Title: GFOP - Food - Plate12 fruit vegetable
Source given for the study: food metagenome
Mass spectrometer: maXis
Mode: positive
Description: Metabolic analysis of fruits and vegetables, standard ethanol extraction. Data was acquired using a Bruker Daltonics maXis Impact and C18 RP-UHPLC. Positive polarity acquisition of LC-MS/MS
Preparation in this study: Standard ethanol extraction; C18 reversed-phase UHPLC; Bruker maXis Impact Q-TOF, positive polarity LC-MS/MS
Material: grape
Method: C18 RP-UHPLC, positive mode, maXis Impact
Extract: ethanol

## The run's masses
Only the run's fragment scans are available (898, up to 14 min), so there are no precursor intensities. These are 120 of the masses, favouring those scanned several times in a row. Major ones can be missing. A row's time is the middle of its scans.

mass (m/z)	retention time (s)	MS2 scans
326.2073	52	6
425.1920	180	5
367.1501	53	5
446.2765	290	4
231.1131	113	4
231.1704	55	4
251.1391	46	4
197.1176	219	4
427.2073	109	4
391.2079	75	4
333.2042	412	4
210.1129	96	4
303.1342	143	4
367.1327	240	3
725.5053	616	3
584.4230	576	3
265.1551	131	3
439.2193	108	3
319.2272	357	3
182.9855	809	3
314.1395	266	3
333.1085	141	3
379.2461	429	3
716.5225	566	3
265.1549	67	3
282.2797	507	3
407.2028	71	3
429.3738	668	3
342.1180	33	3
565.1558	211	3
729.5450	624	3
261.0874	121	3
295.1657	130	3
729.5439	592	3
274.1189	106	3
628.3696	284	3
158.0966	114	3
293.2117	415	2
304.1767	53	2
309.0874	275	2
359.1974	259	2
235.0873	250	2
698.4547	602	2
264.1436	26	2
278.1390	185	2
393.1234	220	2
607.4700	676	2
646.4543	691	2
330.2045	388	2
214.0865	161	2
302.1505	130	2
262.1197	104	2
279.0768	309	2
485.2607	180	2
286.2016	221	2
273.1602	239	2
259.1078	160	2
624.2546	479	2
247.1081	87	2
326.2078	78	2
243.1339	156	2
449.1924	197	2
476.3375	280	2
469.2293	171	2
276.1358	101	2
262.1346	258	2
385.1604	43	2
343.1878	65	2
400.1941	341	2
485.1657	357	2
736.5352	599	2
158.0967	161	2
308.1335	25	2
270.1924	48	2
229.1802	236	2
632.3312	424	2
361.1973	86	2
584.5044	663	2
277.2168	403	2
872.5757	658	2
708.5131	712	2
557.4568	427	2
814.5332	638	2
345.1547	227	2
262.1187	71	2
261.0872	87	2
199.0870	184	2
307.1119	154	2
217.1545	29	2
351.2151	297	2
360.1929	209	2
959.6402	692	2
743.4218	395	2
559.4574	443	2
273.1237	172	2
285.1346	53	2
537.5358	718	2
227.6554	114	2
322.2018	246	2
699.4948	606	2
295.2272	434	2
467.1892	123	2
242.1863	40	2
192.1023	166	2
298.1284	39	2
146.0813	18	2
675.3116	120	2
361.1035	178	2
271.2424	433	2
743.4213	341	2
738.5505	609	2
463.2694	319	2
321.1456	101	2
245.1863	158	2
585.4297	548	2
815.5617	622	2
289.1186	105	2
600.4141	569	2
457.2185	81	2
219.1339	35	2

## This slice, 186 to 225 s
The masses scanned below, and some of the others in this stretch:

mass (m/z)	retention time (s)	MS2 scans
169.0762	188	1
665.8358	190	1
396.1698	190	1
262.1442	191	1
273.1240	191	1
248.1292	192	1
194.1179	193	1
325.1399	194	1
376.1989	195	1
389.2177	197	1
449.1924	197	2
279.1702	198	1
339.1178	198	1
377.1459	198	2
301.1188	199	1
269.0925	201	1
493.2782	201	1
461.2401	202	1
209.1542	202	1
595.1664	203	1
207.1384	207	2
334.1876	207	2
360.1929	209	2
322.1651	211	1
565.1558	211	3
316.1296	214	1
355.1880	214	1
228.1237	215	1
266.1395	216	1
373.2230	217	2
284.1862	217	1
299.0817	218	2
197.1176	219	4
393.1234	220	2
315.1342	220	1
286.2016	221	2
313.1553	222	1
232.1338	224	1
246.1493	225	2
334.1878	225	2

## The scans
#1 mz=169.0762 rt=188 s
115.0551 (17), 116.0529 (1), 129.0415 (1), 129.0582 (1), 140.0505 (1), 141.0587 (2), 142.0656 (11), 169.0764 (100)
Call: Tentatively Norharman, c1ccc2c(c1)[nH]c1cnccc12 (C11H8N2, [M+H]+). Class: Indoles and derivatives.
Possible structures for C11H8N2 [M+H]+ (probability): 0.57 Norharman, c1ccc2c(c1)[nH]c1cnccc12; 0.05 5-Carboline, c1ccc2c(c1)[nH]c1ccncc12; 0.38 not listed
Annotated peaks: 115.0551: C9H7+ (loss of C2H2N2); 140.0505: C10H6N+ (loss of CH3N); 142.0656: C10H8N+ (loss of HCN); 169.0764: C11H9N2+ (precursor)

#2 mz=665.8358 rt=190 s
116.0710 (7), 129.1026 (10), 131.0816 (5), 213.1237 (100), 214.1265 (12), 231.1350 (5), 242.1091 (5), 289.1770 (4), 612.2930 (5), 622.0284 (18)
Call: Small ions: 131.0816 C5H11N2O2+, 129.1026 C6H13N2O+, 116.0710 C5H10NO2+. Formula: undetermined. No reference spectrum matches.

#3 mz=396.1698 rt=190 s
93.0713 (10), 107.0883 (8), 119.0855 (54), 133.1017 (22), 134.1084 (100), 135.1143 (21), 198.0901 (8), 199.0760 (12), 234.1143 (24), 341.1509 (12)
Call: Small ions: 133.1017 C10H13+, 119.0855 C9H11+. Formula: undetermined. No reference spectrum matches.

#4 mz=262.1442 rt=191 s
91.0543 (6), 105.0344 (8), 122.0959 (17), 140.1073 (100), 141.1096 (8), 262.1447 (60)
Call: C15H20NO3+; most likely C15H19NO3 as [M+H]+. No structure assigned. Class: Benzene and substituted derivatives.
Possible structures for C15H19NO3 [M+H]+ (probability): 0.10 CN1C2CC(O)CC1C(OC(=O)c1ccccc1)C2; 0.06 CN1C2CC(OC(=O)c3ccccc3)CC1C(O)C2; 0.03 Hydroxytropacocaine, CN1C2CCC1(O)CC(OC(=O)c1ccccc1)C2; 0.81 not listed
Annotated peaks: 91.0543: C7H7+ (loss of C8H13NO3); 105.0344: C7H5O+ (loss of C8H15NO2); 122.0959: C8H12N+ (loss of C7H8O3); 140.1073: C8H14NO+ (loss of C7H6O2); 262.1447: C15H20NO3+ (precursor)

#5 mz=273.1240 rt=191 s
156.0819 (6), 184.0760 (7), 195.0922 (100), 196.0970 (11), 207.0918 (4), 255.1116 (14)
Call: Tentatively 4-(9H-Pyrido[3,4-b]indol-1-yl)-1,2,4-butanetriol, OCC(O)CC(O)c1nccc2c1[nH]c1ccccc12 (C15H16N2O3, [M+H]+). Class: Harmala alkaloids.
Possible structures for C15H16N2O3 [M+H]+ (probability): 0.53 4-(9H-Pyrido[3,4-b]indol-1-yl)-1,2,4-butanetriol, OCC(O)CC(O)c1nccc2c1[nH]c1ccccc12; 0.03 Cc1cnc(C(O)C(O)CO)c2[nH]c3ccccc3c12 (in silico); 0.44 not listed
Annotated peaks: 156.0819: C11H10N+ (loss of C4H7NO3); 184.0760: C12H10NO+ (loss of C3H7NO2); 195.0922: C13H11N2+ (loss of C2H6O3); 207.0918: C14H11N2+

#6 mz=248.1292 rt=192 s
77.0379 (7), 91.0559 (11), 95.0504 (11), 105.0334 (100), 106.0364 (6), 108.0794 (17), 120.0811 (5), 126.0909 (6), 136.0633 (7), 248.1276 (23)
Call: Formula candidates: C14H18NO3+ 0.12. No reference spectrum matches.

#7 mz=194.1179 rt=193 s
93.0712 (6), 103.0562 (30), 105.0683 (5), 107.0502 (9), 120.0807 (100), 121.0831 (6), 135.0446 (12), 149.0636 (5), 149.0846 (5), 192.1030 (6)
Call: Tentatively Ethyl L-phenylalanate, CCOC(=O)C(N)Cc1ccccc1 (C11H15NO2, [M+H]+).
Possible structures for C11H15NO2 [M+H]+ (probability): 0.63 Ethyl L-phenylalanate, CCOC(=O)C(N)Cc1ccccc1; 0.37 not listed
Annotated peaks: 107.0502: C7H7O+ (loss of C4H9NO); 120.0807: C8H10N+ (loss of C3H6O2); 135.0446: C8H7O2+ (loss of C3H9N)

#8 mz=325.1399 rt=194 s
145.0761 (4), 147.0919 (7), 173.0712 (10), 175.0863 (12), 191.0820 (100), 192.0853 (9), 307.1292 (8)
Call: [M+H]+ of C15H20N2O6, probably Quinoxalinedione + 2Methyl +, Cc1cc2[nH]c(=O)c(=O)n(CC(O)C(O)C(O)CO)c2cc1C.
Possible structures for C15H20N2O6 [M+H]+ (probability): 0.79 Quinoxalinedione + 2Methyl +, Cc1cc2[nH]c(=O)c(=O)n(CC(O)C(O)C(O)CO)c2cc1C; 0.05 Cc1cc2[nH]c(=O)c(=O)[nH]c2c(CC(O)C(O)C(O)CO)c1C; 0.16 not listed
Annotated peaks: 145.0761: C9H9N2+ (loss of C6H12O6); 147.0919: C9H11N2+ (loss of C6H10O6); 173.0712: C10H9N2O+ (loss of C5H12O5); 175.0863: C10H11N2O+ (loss of C5H10O5); 191.0820: C10H11N2O2+ (loss of C5H10O4); 307.1292: C15H19N2O5+ (loss of H2O)

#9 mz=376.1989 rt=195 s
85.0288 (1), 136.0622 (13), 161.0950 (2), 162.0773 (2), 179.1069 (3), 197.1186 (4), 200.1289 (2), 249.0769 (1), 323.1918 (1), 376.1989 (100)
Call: Ion formula probably C18H26N5O4+.
Annotated peaks: 85.0288: C4H5O2+; 136.0622: C5H6N5+; 161.0950: C9H11N3+•; 179.1069: C11H15O2+ (loss of C7H11N5O2); 197.1186: C11H17O3+ (loss of C7H9N5O); 200.1289: C10H18NO3+ (loss of C8H8N4O); 376.1989: C18H26N5O4+ (precursor)

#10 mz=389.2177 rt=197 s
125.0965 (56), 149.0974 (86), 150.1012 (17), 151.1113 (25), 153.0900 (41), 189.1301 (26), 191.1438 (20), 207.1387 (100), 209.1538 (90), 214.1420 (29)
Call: Losses from the precursor: C6H12O6 to 209.1538. Small ions: 125.0965 C8H13O+. Formula: undetermined. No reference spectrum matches.

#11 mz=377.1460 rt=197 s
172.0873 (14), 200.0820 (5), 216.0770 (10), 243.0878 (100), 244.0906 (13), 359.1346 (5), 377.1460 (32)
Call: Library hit: Riboflavin; C17H20N4O6; [M+H]+; Cc1cc2nc3c(=O)[nH]c(=O)nc-3n(CC(O)C(O)C(O)CO)c2cc1C. Class: Pteridines and derivatives.
Annotated peaks: 172.0873: C10H10N3+; 200.0820: C11H10N3O+ (loss of C6H11NO5); 359.1346: C17H19N4O5+ (loss of H2O); 377.1460: C17H21N4O6+ (precursor)

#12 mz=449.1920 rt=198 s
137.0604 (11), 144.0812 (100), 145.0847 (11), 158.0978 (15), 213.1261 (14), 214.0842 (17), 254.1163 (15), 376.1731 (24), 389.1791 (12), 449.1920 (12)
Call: Small ions: 144.0812 C10H10N+, 137.0604 C8H9O2+. Formula: undetermined. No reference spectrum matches.

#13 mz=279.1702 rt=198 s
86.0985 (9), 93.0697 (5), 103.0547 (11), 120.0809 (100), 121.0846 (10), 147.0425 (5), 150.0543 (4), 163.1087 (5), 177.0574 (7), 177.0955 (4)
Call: Formula candidates: C15H23N2O3+ 0.72. Top candidate: [M+H]+ of C15H22N2O3. Under C15H23N2O3+: fragment formulas: 163.1087 C6H15N2O3+, 150.0543 C8H8NO2+, 120.0809 C8H10N+, 103.0547 C8H7+, 93.0697 C7H9+. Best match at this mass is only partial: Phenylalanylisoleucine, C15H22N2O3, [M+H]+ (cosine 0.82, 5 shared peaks).

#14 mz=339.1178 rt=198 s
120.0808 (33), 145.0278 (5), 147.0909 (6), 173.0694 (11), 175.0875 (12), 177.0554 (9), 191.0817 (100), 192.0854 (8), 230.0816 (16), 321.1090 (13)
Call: Formula candidates: C15H19N2O7+ 0.55. Top candidate: [M+H]+ of C15H18N2O7. Under C15H19N2O7+: assigned product ions: 321.1090 C15H17N2O6+, 230.0816 C13H12NO3+, 191.0817 C10H11N2O2+, 177.0554 C10H9O3+, 175.0875 C10H11N2O+, 145.0278 C9H5O2+, 120.0808 C8H10N+. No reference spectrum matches.

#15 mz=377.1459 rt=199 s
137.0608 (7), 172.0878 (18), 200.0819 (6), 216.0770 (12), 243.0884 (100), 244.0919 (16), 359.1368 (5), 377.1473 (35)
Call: Tentative: Riboflavin (C17H20N4O6, [M+H]+), Cc1cc2nc3c(=O)[nH]c(=O)nc-3n(CC(O)C(O)C(O)CO)c2cc1C, or a close isomer.
Annotated peaks: 172.0878: C10H10N3+; 200.0819: C11H10N3O+ (loss of C6H11NO5); 243.0884: C12H11N4O2+ (loss of C5H10O4); 359.1368: C17H19N4O5+ (loss of H2O); 377.1473: C17H21N4O6+ (precursor)

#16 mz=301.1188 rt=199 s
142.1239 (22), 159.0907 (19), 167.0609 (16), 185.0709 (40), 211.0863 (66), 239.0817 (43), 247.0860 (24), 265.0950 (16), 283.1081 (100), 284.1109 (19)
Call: Tentatively 3,4,5-trihydroxy-1-(9H-pyrido[3,4-b]indol-1-yl)pentan-1-one, O=C(CC(O)C(O)CO)c1nccc2c1[nH]c1ccccc12 (C16H16N2O4, [M+H]+). Class: Harmala alkaloids.
Possible structures for C16H16N2O4 [M+H]+ (probability): 0.59 3,4,5-trihydroxy-1-(9H-pyrido[3,4-b]indol-1-yl)pentan-1-one, O=C(CC(O)C(O)CO)c1nccc2c1[nH]c1ccccc12; 0.03 3,4,5-trihydroxy-2-(9H-pyrido[3,4-b]indol-1-yl)pentanal, O=CC(c1nccc2c1[nH]c1ccccc12)C(O)C(O)CO; 0.38 not listed
Annotated peaks: 167.0609: C11H7N2+ (loss of C5H10O4); 185.0709: C11H9N2O+ (loss of C5H8O3); 211.0863: C13H11N2O+ (loss of C3H6O3); 239.0817: C14H11N2O2+ (loss of C2H6O2); 283.1081: C16H15N2O3+ (loss of H2O)

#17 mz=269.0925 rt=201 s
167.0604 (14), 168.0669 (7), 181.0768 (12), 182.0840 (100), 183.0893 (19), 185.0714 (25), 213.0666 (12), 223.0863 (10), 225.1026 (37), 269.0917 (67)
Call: C15H13N2O3+; most likely C15H12N2O3 as [M+H]+. No structure assigned.
Annotated peaks: 167.0604: C11H7N2+ (loss of C4H6O3); 181.0768: C12H9N2+ (loss of C3H4O3); 182.0840: C12H10N2+•; 185.0714: C11H9N2O+ (loss of C4H4O2); 213.0666: C12H9N2O2+ (loss of C3H4O); 223.0863: C14H11N2O+ (loss of CH2O2); 225.1026: C14H13N2O+ (loss of CO2); 269.0917: C15H13N2O3+ (precursor)

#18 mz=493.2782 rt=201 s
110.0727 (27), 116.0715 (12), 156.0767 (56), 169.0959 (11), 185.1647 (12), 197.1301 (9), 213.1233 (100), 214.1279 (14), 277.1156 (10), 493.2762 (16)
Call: Small ions: 156.0767 C6H10N3O2+, 116.0715 C5H10NO2+. Formula: undetermined. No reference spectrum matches.

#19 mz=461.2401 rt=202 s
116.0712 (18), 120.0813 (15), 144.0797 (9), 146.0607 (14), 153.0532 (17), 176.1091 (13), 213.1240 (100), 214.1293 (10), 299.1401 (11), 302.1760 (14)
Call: Ion formula probably C23H33N4O6+.
Possible structures for C23H32N4O6 [M+H]+ (probability): 0.09 CC(O)C(NC(=O)C(N)Cc1ccccc1)C(=O)N1CCCC1C(=O)N1CCCC1C(=O)O (in silico); 0.04 CC(O)C(N)C(=O)NC(Cc1ccccc1)C(=O)N1CCCC1C(=O)N1CCCC1C(=O)O (in silico); 0.87 not listed
Annotated peaks: 116.0712: C5H10NO2+; 120.0813: C8H10N+; 146.0607: C9H8NO+; 153.0532: C6H7N3O2+•; 213.1240: C10H17N2O3+; 299.1401: C17H19N2O3+ (loss of C6H14N2O3); 302.1760: C18H24NO3+ (loss of C5H9N3O3)

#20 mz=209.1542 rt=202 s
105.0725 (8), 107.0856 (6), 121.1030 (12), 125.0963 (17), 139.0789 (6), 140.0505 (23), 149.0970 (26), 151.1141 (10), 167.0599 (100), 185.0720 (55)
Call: The ion is C13H21O2+. This scan alone may not settle the call. Much of the strong signal is not assigned to this ion.

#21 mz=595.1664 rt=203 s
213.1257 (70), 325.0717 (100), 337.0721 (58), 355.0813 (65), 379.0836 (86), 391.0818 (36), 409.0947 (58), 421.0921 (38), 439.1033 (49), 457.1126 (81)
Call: Formula: undetermined. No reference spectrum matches.

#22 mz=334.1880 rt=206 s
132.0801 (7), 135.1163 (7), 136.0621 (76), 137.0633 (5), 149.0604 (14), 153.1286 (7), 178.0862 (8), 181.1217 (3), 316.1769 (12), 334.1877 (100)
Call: C16H24N5O3+; most likely C16H23N5O3 as [M+H]+. No structure assigned. Class: Imidazopyrimidines.
Possible structures for C16H23N5O3 [M+H]+ (probability): 0.18 O=C(O)CCCCCCCCCC(=O)Nc1ncnc2nc[nH]c12 (in silico); 0.82 not listed
Annotated peaks: 132.0801: C9H10N+; 135.1163: C10H15+ (loss of C6H9N5O3); 136.0621: C5H6N5+ (loss of C11H18O3); 149.0604: C9H9O2+ (loss of C7H15N5O); 153.1286: C10H17O+ (loss of C6H7N5O2); 178.0862: C10H12NO2+ (loss of C6H12N4O); 316.1769: C16H22N5O2+ (loss of H2O); 334.1877: C16H24N5O3+ (precursor)

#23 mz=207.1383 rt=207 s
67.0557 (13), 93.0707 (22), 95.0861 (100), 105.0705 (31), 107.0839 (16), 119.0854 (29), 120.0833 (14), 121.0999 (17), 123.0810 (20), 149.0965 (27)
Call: The ion is C13H19O2+. This scan alone may not settle the call.
Annotated peaks: 93.0707: C7H9+ (loss of C6H10O2); 95.0861: C7H11+ (loss of C6H8O2); 105.0705: C8H9+ (loss of C5H10O2); 119.0854: C9H11+ (loss of C4H8O2); 123.0810: C8H11O+ (loss of C5H8O); 149.0965: C10H13O+ (loss of C3H6O)

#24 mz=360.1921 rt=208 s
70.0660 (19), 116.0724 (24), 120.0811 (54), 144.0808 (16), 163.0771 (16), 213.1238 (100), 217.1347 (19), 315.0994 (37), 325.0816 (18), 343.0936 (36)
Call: C19H26N3O4+; most likely C19H25N3O4 as [M+H]+. No structure assigned.
Possible structures for C19H25N3O4 [M+H]+ (probability): 0.39 Phe-Pro-Pro, NC(Cc1ccccc1)C(=O)N1CCCC1C(=O)N1CCCC1C(=O)O; 0.14 Pro-Phe-Pro, O=C(NC(Cc1ccccc1)C(=O)N1CCCC1C(=O)O)C1CCCN1; 0.47 not listed
Annotated peaks: 70.0660: C4H8N+; 120.0811: C8H10N+; 144.0808: C10H10N+; 213.1238: C10H17N2O3+ (loss of C9H9NO); 217.1347: C13H17N2O+ (loss of C6H9NO3)

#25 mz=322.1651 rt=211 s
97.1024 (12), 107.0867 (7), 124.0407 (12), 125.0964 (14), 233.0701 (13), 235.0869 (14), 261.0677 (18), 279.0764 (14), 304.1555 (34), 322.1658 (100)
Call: Ion formula probably C17H24NO5+.

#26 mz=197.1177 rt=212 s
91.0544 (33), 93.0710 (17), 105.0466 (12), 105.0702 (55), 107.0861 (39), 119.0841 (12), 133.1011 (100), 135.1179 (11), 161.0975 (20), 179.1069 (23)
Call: C11H16O3, seen as [M+H]+. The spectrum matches Loliolide, CC1(C)CC(O)CC2(C)OC(=O)C=C12 (MSI level 2). (Organoheterocyclic compounds / Benzofurans).
Annotated peaks: 91.0544: C7H7+ (loss of C4H10O3); 93.0710: C7H9+ (loss of C4H8O3); 105.0702: C8H9+ (loss of C3H8O3); 107.0861: C8H11+ (loss of C3H6O3); 133.1011: C10H13+ (loss of CH2O2 + H2O); 135.1179: C10H15+ (loss of CH2O3); 179.1069: C11H15O2+ (loss of H2O)

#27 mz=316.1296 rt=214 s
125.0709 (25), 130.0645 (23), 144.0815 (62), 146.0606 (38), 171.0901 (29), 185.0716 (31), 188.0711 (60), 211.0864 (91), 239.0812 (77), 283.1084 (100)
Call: Ion formula probably C16H18N3O4+. Class: Carboxylic acids and derivatives.
Possible structures for C16H17N3O4 [M+H]+ (probability): 0.21 PyroGlu-Trp, O=C1CCC(C(=O)NC(Cc2c[nH]c3ccccc23)C(=O)O)N1; 0.79 not listed
Annotated peaks: 125.0709: C6H9N2O+ (loss of C10H9NO3); 130.0645: C9H8N+ (loss of C7H10N2O4); 144.0815: C10H10N+ (loss of C6H8N2O4); 146.0606: C9H8NO+ (loss of C7H10N2O3); 185.0716: C11H9N2O+ (loss of C5H9NO3); 188.0711: C11H10NO2+ (loss of C5H8N2O2); 211.0864: C13H11N2O+ (loss of C3H7NO3); 239.0812: C14H11N2O2+ (loss of C2H7NO2)

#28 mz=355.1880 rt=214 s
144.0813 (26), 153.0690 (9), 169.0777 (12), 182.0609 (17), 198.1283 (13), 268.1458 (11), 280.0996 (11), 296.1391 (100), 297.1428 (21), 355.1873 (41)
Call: C18H23N6O2+; most likely C18H22N6O2 as [M+H]+. No structure assigned. Class: Indoles and derivatives.
Possible structures for C18H22N6O2 [M+H]+ (probability): 0.52 NC(N)=NCCCC1NC(=O)C2Cc3c([nH]c4ccccc34)CN2C1=O; 0.48 not listed
Annotated peaks: 144.0813: C10H10N+; 182.0609: C12H8NO+ (loss of C6H15N5O); 198.1283: C14H16N+ (loss of C4H7N5O2); 268.1458: C16H18N3O+ (loss of C2H5N3O); 296.1391: C17H18N3O2+ (loss of CH5N3); 355.1873: C18H23N6O2+ (precursor)

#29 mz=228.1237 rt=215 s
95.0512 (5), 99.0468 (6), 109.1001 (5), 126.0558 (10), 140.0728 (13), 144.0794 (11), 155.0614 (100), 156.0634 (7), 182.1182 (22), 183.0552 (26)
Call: Ion formula probably C11H18NO4+. This spectrum alone may not be enough to confirm it. Much of the strong signal is not assigned to this ion.

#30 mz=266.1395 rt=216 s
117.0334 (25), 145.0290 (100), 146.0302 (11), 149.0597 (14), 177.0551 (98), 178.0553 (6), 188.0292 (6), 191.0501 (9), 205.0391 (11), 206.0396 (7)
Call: Formula candidates: C14H20NO4+ 0.70. Under C14H20NO4+: peaks explained: 177.0551 C10H9O3+, 149.0597 C9H9O2+, 145.0290 C9H5O2+, 117.0334 C8H5O+. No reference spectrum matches.

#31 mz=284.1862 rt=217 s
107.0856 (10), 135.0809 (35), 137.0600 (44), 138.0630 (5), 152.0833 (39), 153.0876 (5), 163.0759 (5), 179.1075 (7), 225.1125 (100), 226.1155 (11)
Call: The ion is C15H26NO4+.
Annotated peaks: 107.0856: C8H11+ (loss of C7H15NO4); 135.0809: C9H11O+ (loss of C6H15NO3); 137.0600: C8H9O2+ (loss of C7H17NO2); 152.0833: C9H12O2+•; 179.1075: C11H15O2+ (loss of C4H11NO2); 225.1125: C12H17O4+ (loss of C3H9N)

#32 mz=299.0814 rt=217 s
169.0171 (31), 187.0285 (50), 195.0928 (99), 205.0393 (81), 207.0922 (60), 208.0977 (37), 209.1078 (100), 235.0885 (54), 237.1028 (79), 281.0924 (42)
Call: Probably not a sample metabolite as such: calcium adduct ion, CaC13H15N4O2+.

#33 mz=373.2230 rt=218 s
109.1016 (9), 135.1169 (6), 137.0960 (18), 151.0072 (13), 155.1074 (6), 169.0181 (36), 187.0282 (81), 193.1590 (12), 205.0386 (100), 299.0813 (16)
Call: Losses from the precursor: C6H12O6 to 193.1590. Small ions: 155.1074 C9H15O2+, 135.1169 C10H15+, 109.1016 C8H13+. Formula: undetermined. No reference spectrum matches.

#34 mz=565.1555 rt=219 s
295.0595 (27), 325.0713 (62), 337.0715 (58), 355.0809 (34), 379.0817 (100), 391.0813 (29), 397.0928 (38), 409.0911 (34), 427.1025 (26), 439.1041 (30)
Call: The ion is C26H29O14+. Class: Flavonoids.
Annotated peaks: 295.0595: C17H11O5+; 325.0713: C18H13O6+; 337.0715: C19H13O6+; 355.0809: C19H15O7+; 397.0928: C21H17O8+ (loss of C5H12O6); 427.1025: C22H19O9+ (loss of C4H10O5); 439.1041: C23H19O9+

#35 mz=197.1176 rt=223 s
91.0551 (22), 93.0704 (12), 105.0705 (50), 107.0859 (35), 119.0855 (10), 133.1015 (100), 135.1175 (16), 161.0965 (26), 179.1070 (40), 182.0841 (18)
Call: [M+H]+, C11H16O3, CC12CC(O)CC(C)(C)C1=CC(=O)O2, Loliolide [level 2].
Annotated peaks: 91.0551: C7H7+ (loss of C4H10O3); 93.0704: C7H9+ (loss of C4H8O3); 105.0705: C8H9+ (loss of C3H8O3); 107.0859: C8H11+ (loss of C3H6O3); 119.0855: C9H11+ (loss of C2H6O3); 133.1015: C10H13+ (loss of CH2O2 + H2O); 135.1175: C10H15+ (loss of CH2O3); 161.0965: C11H13O+ (loss of 2 H2O); 179.1070: C11H15O2+ (loss of H2O)

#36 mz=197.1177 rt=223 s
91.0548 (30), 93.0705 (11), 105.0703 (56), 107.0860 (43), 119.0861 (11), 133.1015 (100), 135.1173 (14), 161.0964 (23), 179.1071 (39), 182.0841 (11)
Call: Neutral formula C11H16O3 ([M+H]+); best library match Loliolide, SMILES CC1(C)CC(O)CC2(C)OC(=O)C=C12.
Annotated peaks: 91.0548: C7H7+ (loss of C4H10O3); 93.0705: C7H9+ (loss of C4H8O3); 105.0703: C8H9+ (loss of C3H8O3); 107.0860: C8H11+ (loss of C3H6O3); 119.0861: C9H11+ (loss of C2H6O3); 133.1015: C10H13+ (loss of CH2O2 + H2O); 135.1173: C10H15+ (loss of CH2O3); 161.0964: C11H13O+ (loss of 2 H2O); 179.1071: C11H15O2+ (loss of H2O)

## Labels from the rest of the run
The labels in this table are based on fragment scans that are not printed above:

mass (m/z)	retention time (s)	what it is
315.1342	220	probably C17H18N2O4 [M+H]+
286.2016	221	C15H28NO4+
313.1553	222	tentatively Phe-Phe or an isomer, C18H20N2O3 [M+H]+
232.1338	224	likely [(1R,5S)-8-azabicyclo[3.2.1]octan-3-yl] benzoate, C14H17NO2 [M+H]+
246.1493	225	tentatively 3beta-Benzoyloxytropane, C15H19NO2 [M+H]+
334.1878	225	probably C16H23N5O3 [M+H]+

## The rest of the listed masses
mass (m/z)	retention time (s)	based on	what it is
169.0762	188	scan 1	tentatively Norharman, C11H8N2 [M+H]+
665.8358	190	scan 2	unknown
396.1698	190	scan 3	unknown
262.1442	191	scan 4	probably C15H19NO3 [M+H]+
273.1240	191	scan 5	tentatively 4-(9H-Pyrido[3,4-b]indol-1-yl)-1,2,4-butanetriol, C15H16N2O3 [M+H]+
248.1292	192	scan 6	unknown
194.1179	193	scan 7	tentatively Ethyl L-phenylalanate, C11H15NO2 [M+H]+
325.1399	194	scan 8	likely Quinoxalinedione + 2Methyl +, C15H20N2O6 [M+H]+
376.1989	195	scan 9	tentatively C18H26N5O4+
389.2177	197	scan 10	unknown
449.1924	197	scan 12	unknown
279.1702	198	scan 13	unknown
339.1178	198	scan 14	unknown
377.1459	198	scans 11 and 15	putatively Riboflavin, C17H20N4O6 [M+H]+
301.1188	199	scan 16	tentatively 3,4,5-trihydroxy-1-(9H-pyrido[3,4-b]indol-1-yl)pentan-1-one, C16H16N2O4 [M+H]+
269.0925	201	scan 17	probably C15H12N2O3 [M+H]+
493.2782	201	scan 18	unknown
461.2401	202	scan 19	tentatively C23H33N4O6+
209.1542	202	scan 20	probably C13H21O2+ (the spectrum may be mixed)
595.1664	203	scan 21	unknown
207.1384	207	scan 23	probably C13H19O2+
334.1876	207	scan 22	probably C16H23N5O3 [M+H]+
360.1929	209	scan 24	probably C19H25N3O4 [M+H]+
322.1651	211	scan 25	tentatively C17H24NO5+
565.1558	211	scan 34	C26H29O14+
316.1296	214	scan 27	tentatively C16H18N3O4+
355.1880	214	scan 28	probably C18H22N6O2 [M+H]+
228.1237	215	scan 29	tentatively C11H18NO4+ (the spectrum may be mixed)
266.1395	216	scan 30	unknown
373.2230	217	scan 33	unknown
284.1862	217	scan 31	C15H26NO4+
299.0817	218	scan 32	probably a calcium adduct ion
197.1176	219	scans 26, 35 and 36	putatively Loliolide, C11H16O3 [M+H]+
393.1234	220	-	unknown